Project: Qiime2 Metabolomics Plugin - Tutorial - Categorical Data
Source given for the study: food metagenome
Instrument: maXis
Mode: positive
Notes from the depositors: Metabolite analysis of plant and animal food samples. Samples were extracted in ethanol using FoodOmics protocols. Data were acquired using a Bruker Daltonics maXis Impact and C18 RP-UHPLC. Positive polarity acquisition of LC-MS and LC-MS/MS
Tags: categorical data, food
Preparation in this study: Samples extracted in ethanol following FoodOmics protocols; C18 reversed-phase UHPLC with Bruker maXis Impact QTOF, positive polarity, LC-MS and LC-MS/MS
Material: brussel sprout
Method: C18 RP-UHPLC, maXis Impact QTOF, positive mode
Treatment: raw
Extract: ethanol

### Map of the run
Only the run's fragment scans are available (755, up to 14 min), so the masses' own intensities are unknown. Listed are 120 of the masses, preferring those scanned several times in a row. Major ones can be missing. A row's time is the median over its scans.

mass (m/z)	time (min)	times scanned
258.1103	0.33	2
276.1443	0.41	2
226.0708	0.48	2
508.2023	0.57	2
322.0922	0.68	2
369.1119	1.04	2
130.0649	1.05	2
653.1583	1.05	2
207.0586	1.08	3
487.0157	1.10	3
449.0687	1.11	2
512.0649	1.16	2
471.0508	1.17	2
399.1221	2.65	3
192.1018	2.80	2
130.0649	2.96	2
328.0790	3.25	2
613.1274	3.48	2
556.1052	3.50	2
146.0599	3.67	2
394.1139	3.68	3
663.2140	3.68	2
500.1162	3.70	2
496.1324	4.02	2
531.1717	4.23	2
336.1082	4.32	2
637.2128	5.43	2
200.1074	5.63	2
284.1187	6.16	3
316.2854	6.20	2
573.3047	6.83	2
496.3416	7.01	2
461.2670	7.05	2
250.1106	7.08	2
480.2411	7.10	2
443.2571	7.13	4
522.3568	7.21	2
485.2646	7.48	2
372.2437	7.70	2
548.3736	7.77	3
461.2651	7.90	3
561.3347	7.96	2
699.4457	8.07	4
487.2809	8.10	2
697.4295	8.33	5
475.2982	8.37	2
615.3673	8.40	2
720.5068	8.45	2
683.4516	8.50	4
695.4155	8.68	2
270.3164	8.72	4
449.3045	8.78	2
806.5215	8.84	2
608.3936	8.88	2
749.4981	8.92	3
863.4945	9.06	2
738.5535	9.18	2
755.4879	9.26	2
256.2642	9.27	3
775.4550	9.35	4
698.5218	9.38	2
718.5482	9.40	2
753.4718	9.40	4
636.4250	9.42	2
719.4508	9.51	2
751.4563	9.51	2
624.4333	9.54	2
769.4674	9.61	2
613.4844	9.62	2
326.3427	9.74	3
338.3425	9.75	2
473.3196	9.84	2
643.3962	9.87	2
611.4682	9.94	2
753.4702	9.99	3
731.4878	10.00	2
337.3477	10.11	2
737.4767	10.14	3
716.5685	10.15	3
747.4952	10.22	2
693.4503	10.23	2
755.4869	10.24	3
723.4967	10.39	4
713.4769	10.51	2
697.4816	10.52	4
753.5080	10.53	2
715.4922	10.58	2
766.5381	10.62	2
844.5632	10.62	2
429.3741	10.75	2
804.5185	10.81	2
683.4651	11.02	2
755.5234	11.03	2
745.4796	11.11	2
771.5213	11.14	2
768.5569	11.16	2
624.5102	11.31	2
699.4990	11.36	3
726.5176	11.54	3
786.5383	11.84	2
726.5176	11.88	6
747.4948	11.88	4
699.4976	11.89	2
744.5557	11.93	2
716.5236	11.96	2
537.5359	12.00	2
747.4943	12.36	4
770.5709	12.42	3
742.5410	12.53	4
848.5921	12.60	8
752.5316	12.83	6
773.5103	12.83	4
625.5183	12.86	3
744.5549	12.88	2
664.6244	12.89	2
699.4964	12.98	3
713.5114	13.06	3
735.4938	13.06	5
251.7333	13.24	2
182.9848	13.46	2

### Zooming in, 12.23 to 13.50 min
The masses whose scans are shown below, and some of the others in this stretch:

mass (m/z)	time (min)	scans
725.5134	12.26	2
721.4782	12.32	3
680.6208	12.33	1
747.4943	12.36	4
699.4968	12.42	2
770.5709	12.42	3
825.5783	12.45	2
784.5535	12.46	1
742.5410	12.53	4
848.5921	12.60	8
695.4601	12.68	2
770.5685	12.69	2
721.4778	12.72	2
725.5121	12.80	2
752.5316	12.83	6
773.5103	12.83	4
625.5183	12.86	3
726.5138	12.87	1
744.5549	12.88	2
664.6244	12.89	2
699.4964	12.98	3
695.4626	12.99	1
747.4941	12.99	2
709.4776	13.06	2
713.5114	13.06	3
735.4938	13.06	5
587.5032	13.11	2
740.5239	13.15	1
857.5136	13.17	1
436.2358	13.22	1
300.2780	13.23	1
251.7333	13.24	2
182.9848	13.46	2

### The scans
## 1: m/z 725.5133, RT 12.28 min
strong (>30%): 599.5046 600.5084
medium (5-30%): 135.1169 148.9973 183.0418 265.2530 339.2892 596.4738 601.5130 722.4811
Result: Likely formula C41H73O8P ([M+H]+, ion C41H74O8P+).
Annotated peaks: 599.5046: C39H67O4+; 339.2892: C21H39O3+; 265.2530: C18H33O+; 183.0418: C5H12O5P+; 135.1169: C10H15+

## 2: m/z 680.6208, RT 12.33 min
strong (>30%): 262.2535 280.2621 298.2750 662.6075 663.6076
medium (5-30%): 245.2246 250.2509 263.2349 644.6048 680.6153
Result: A weak lead: Cer 42:2;O4, C42H81NO5, [M+H]+.
Annotated peaks: 680.6153: C42H82NO5+ precursor; 662.6075: C42H80NO4+; 298.2750: C18H36NO2+; 280.2621: C18H34NO+; 263.2349: C18H31O+; 262.2535: C18H32N+; 250.2509: C17H32N+; 245.2246: C18H29+

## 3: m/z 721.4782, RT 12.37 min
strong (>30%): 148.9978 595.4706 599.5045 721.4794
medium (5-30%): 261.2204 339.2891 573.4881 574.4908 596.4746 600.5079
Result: Likely formula C39H71O8P ([M+Na]+, ion C39H71NaO8P+). Likely class: Glycerophospholipids.
Annotated peaks: 721.4794: C39H71NaO8P+ precursor; 599.5045: C37H68NaO4+; 148.9978: C2H7NaO4P+

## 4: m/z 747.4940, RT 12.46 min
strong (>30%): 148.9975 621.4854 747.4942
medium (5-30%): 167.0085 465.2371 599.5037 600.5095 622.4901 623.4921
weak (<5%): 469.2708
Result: Likely formula C41H73O8P ([M+Na]+, ion C41H73NaO8P+). Likely class: Glycerophospholipids.
Annotated peaks: 747.4942: C41H73NaO8P+ precursor; 167.0085: C2H9NaO5P+; 148.9975: C2H7NaO4P+

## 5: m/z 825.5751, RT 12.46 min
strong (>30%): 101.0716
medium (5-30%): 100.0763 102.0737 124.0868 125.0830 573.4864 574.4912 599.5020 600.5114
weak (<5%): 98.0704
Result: Low-mass fragments fit 101.0716 C4H9N2O+, 100.0763 C5H10NO+. No confident formula. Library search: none.

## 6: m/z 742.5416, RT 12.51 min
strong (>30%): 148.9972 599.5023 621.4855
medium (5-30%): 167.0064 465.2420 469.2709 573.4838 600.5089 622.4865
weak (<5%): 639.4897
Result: Tentatively CCCCCC=CCC=CCCCCCCCC(=O)OCC(COP(=O)(O)OCC)OC(=O)CCCCCCCC=CCC=CCCCCC or a related isomer (C41H73O8P, [M+NH4]+).
Annotated peaks: 621.4855: C34H70O7P+; 600.5089: C35H71NO4P+; 599.5023: C39H67O4+; 573.4838: C37H65O4+; 469.2709: C25H42O6P+

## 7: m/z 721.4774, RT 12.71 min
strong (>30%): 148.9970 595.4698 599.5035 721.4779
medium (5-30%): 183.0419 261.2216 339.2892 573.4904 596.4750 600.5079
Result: Likely formula C39H71O8P ([M+Na]+, ion C39H71NaO8P+). Likely class: Glycerophospholipids.
Annotated peaks: 721.4779: C39H71NaO8P+ precursor; 599.5035: C37H68NaO4+; 573.4904: C37H65O4+; 261.2216: C18H29O+; 148.9970: C2H7NaO4P+

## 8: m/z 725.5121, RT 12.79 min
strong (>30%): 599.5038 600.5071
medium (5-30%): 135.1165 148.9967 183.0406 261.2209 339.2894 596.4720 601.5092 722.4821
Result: Tentatively CCCCCC=CCC=CCCCCCCCC(=O)OCC(COP(=O)(O)OCC)OC(=O)CCCCCCCC=CCC=CCCCCC or a related isomer (C41H73O8P, [M+H]+). Likely class: Glycerophospholipids.
Annotated peaks: 599.5038: C39H67O4+; 339.2894: C21H39O3+; 261.2209: C18H29O+; 183.0406: C5H12O5P+; 135.1165: C10H15+

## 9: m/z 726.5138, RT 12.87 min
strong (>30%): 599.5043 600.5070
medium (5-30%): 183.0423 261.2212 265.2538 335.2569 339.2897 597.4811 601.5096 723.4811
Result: Tentatively CCC=CCC=CCC=CCC=CCCCCCCCCCCC(=O)OC(COC(=O)CCCCCCCCCCC)COP(=O)(O)OCC or a related isomer (C41H73O8P, [M+H]+). Likely class: Glycerophospholipids. What was isolated is the M+1 isotope of that ion.

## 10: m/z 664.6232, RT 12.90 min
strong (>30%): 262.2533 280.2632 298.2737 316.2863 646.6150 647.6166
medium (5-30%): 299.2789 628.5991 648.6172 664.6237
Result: Likely formula C42H81NO4 ([M+H]+, ion C42H82NO4+).
Annotated peaks: 664.6237: C42H82NO4+ precursor; 646.6150: C42H80NO3+; 628.5991: C42H78NO2+; 316.2863: C18H38NO3+; 298.2737: C18H36NO2+; 280.2632: C18H34NO+; 262.2533: C18H32N+

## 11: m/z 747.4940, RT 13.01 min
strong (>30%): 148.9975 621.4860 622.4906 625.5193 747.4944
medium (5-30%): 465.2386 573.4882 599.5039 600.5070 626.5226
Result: Likely formula C41H73O8P ([M+Na]+, ion C41H73NaO8P+). Likely class: Glycerophospholipids.
Annotated peaks: 747.4944: C41H73NaO8P+ precursor; 625.5193: C39H70NaO4+; 148.9975: C2H7NaO4P+

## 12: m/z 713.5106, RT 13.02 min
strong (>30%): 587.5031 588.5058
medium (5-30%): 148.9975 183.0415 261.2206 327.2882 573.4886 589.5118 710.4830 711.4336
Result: Likely formula C40H73O8P ([M+H]+, ion C40H74O8P+). Likely class: Glycerophospholipids.
Annotated peaks: 587.5031: C38H67O4+; 573.4886: C37H65O4+; 327.2882: C20H39O3+; 261.2206: C18H29O+; 183.0415: C5H12O5P+
Structure candidates for C40H73O8P [M+H]+, most likely first: CCC=CCC=CCC=CCCCCCCCC(=O)OC(COC(=O)CCCCCCCCCCCCCCCC)COP(=O)(O)OCC: 0.48; CCC=CCC=CCC=CCCCCCCCC(=O)OCC(COP(=O)(O)OCC)OC(=O)CCCCCCCCCCCCCCCC (in silico): 0.03; none of these: 0.49

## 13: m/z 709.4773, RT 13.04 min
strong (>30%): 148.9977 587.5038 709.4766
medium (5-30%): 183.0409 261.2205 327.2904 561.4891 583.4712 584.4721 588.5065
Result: Ranked ion formulas (unconfirmed): C38H71NaO8P+, score 0.36. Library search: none.

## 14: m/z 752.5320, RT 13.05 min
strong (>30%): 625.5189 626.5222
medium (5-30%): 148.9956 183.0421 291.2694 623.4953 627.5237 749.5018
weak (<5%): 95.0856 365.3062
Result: Ranked ion formulas (unconfirmed): C42H74NO10+, score 0.34. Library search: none.

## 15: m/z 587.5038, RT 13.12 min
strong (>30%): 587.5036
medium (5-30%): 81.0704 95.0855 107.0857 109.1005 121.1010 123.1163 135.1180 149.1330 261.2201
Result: Likely formula C38H68O5 ([M+H-H2O]+, ion C38H67O4+).
Annotated peaks: 587.5036: C38H67O4+ precursor; 261.2201: C18H29O+; 149.1330: C11H17+; 135.1180: C10H15+; 123.1163: C9H15+; 121.1010: C9H13+; 109.1005: C8H13+; 107.0857: C8H11+; 95.0855: C7H11+; 81.0704: C6H9+

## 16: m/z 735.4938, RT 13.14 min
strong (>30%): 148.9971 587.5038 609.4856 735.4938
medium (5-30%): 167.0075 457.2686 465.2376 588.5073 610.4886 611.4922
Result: Appears at about the same time as scan 12, and together they fit one molecule, C40H73O8P, as [M+H]+ there and [M+Na]+ here. So this ion is probably C40H73NaO8P+.
Annotated peaks: 735.4938: C40H73NaO8P+ precursor; 465.2376: C23H39NaO6P+; 167.0075: C2H9NaO5P+; 148.9971: C2H7NaO4P+
Structure candidates for C40H73O8P [M+Na]+, most likely first: CCC=CCC=CCC=CCCCCCCCC(=O)OC(COC(=O)CCCCCCCCCCCCCCCC)COP(=O)(O)OCC: 0.44; CCC=CCC=CCC=CCCCCCCCCCC(=O)OC(COC(=O)CCCCCCCCCCCCCC)COP(=O)(O)OCC: 0.04; CCC=CCC=CCC=CCCCCCCCC(=O)OCC(COP(=O)(O)OCC)OC(=O)CCCCCCCCCCCCCCCC (in silico): 0.03; none of these: 0.49

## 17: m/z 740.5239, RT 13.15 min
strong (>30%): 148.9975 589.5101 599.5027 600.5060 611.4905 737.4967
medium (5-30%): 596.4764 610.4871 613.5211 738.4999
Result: PE 36:4, C41H74NO8P, [M+H]+; phosphatidylethanolamine by its class-specific fragments.
Annotated peaks: 613.5211: C40H69O4+; 599.5027: C39H67O4+

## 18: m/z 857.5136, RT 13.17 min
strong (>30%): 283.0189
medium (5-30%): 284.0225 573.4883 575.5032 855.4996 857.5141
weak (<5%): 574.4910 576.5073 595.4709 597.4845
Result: Lipid PI 34:2 (C43H79O13P, [M+Na]+); chains and positions are not fixed.
Annotated peaks: 857.5141: C43H79NaO13P+ precursor; 283.0189: C6H13NaO9P+

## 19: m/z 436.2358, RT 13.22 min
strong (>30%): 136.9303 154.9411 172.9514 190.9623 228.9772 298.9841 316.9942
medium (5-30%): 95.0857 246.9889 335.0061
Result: Low-mass fragments fit 95.0857 C7H11+. No confident formula. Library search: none.

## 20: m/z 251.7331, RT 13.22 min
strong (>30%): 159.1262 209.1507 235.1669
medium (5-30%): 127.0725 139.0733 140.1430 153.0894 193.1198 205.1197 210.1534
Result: No confident formula. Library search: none.

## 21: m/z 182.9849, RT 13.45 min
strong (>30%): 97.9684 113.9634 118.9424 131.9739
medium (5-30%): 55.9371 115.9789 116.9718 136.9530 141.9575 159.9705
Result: Reads as inorganic or metal-containing ion.

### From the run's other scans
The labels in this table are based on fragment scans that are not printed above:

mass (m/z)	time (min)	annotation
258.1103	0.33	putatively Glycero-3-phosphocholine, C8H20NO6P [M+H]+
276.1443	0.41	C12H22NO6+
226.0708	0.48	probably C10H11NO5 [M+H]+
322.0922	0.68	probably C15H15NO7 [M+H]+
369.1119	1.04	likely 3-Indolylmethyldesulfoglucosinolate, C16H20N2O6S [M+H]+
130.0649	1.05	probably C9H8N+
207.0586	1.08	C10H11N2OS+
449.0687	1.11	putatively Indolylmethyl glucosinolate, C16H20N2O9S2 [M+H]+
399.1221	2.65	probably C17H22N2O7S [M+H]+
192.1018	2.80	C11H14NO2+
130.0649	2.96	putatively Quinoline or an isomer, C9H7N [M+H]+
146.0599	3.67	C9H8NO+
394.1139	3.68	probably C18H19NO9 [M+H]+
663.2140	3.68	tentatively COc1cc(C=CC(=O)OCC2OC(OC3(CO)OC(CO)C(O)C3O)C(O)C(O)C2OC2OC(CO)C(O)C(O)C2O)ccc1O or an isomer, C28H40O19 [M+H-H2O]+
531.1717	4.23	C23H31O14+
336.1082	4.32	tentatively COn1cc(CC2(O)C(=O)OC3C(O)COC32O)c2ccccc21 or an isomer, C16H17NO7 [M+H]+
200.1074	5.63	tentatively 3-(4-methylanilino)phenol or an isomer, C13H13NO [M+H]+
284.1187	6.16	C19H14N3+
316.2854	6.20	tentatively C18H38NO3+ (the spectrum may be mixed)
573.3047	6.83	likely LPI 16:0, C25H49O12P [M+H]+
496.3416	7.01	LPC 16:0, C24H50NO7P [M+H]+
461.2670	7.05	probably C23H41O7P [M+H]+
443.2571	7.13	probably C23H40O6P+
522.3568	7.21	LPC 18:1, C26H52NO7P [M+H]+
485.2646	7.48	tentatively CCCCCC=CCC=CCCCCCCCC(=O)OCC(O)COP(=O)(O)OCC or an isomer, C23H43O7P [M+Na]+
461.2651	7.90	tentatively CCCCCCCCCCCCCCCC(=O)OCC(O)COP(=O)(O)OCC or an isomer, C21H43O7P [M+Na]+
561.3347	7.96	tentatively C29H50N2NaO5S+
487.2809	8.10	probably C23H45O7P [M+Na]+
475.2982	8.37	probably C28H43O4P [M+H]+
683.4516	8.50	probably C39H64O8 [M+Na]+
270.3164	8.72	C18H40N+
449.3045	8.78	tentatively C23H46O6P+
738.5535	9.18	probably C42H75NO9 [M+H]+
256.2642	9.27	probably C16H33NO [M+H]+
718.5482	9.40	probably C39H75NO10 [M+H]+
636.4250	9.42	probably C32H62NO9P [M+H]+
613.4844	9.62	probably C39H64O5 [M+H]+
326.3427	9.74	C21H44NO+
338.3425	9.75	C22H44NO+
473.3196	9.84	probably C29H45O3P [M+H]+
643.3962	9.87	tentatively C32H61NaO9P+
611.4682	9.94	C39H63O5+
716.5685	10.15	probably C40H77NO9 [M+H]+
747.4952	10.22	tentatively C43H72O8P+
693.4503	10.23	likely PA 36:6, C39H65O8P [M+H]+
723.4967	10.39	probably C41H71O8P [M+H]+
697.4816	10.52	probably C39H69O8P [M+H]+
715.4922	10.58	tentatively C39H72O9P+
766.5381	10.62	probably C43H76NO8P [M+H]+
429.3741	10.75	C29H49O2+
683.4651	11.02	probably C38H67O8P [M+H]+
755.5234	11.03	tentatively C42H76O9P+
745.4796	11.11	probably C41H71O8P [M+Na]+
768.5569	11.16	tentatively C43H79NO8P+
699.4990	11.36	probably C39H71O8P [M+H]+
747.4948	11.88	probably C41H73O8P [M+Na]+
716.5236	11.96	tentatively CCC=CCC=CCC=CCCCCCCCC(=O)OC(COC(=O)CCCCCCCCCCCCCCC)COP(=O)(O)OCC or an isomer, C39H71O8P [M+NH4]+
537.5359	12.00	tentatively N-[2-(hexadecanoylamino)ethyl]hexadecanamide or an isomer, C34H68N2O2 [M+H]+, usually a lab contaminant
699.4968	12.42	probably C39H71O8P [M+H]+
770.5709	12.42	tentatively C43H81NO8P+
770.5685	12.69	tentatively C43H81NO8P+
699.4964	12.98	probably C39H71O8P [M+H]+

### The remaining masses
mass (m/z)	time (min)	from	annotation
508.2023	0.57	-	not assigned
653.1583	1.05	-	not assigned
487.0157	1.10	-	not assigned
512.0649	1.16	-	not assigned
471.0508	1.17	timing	probably [M+Na]+ of the molecule that gives 449.0687 (putatively Indolylmethyl glucosinolate)
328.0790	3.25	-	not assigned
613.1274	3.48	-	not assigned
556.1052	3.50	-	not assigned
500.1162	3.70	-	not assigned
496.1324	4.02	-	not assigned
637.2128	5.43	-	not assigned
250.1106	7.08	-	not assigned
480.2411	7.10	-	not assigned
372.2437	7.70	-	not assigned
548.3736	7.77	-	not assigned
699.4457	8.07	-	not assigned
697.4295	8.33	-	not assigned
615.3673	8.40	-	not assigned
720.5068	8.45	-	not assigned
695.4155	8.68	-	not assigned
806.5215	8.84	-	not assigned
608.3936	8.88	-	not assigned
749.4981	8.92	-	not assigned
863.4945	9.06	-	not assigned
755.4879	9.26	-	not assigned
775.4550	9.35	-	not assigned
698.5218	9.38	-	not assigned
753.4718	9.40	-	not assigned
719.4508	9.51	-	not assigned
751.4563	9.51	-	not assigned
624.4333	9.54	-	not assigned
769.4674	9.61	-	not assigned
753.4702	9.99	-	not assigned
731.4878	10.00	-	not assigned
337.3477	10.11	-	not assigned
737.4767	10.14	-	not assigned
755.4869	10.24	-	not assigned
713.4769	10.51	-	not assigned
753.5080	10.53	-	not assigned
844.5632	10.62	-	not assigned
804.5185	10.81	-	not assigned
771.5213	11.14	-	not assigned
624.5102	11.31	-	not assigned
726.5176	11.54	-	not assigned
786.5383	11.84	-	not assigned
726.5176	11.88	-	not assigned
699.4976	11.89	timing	probably [M+H]+ of the molecule that gives 716.5236 (C39H71O8P)
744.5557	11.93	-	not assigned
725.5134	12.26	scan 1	probably C41H73O8P [M+H]+
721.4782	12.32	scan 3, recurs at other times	probably C39H71O8P [M+Na]+ (perhaps background, or a peak's tail)
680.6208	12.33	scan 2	tentatively Cer 42:2;O4, C42H81NO5 [M+H]+
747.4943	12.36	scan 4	probably C41H73O8P [M+Na]+
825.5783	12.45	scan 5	not assigned
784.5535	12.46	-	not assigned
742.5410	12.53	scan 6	tentatively CCCCCC=CCC=CCCCCCCCC(=O)OCC(COP(=O)(O)OCC)OC(=O)CCCCCCCC=CCC=CCCCCC or an isomer, C41H73O8P [M+NH4]+
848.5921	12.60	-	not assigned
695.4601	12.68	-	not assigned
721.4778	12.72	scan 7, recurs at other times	probably C39H71O8P [M+Na]+ (perhaps background, or a peak's tail)
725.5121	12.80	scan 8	tentatively CCCCCC=CCC=CCCCCCCCC(=O)OCC(COP(=O)(O)OCC)OC(=O)CCCCCCCC=CCC=CCCCCC or an isomer, C41H73O8P [M+H]+
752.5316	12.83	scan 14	not assigned
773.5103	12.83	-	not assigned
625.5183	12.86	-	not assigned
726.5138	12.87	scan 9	perhaps an isotope peak of C41H74O8P+
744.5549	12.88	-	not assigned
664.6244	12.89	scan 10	probably C42H81NO4 [M+H]+
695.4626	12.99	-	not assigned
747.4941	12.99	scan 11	probably C41H73O8P [M+Na]+
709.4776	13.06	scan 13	not assigned
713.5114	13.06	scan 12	probably C40H73O8P [M+H]+
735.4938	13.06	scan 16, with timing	probably [M+Na]+ of the molecule that gives 713.5114 (C40H73O8P)
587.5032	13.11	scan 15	probably C38H68O5 [M+H-H2O]+
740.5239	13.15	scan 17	PE 36:4, C41H74NO8P [M+H]+
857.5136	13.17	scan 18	PI 34:2, C43H79O13P [M+Na]+
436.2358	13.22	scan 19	not assigned
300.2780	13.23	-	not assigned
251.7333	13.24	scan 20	not assigned
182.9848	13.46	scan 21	probably an inorganic or metal-containing ion

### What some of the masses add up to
- At 1.11 min, 2 masses probably come from one molecule, putatively Indolylmethyl glucosinolate (C16H20N2O9S2): 449.0687 [M+H]+ and 471.0508 [M+Na]+.
- At 11.96 min, 2 masses probably come from one molecule, tentatively CCC=CCC=CCC=CCCCCCCCC(=O)OC(COC(=O)CCCCCCCCCCCCCCC)COP(=O)(O)OCC or an isomer (C39H71O8P): 716.5236 [M+NH4]+ and 699.4976 [M+H]+.
- At 13.06 min, 2 masses probably come from one molecule, C40H73O8P: 713.5114 [M+H]+ and 735.4938 [M+Na]+.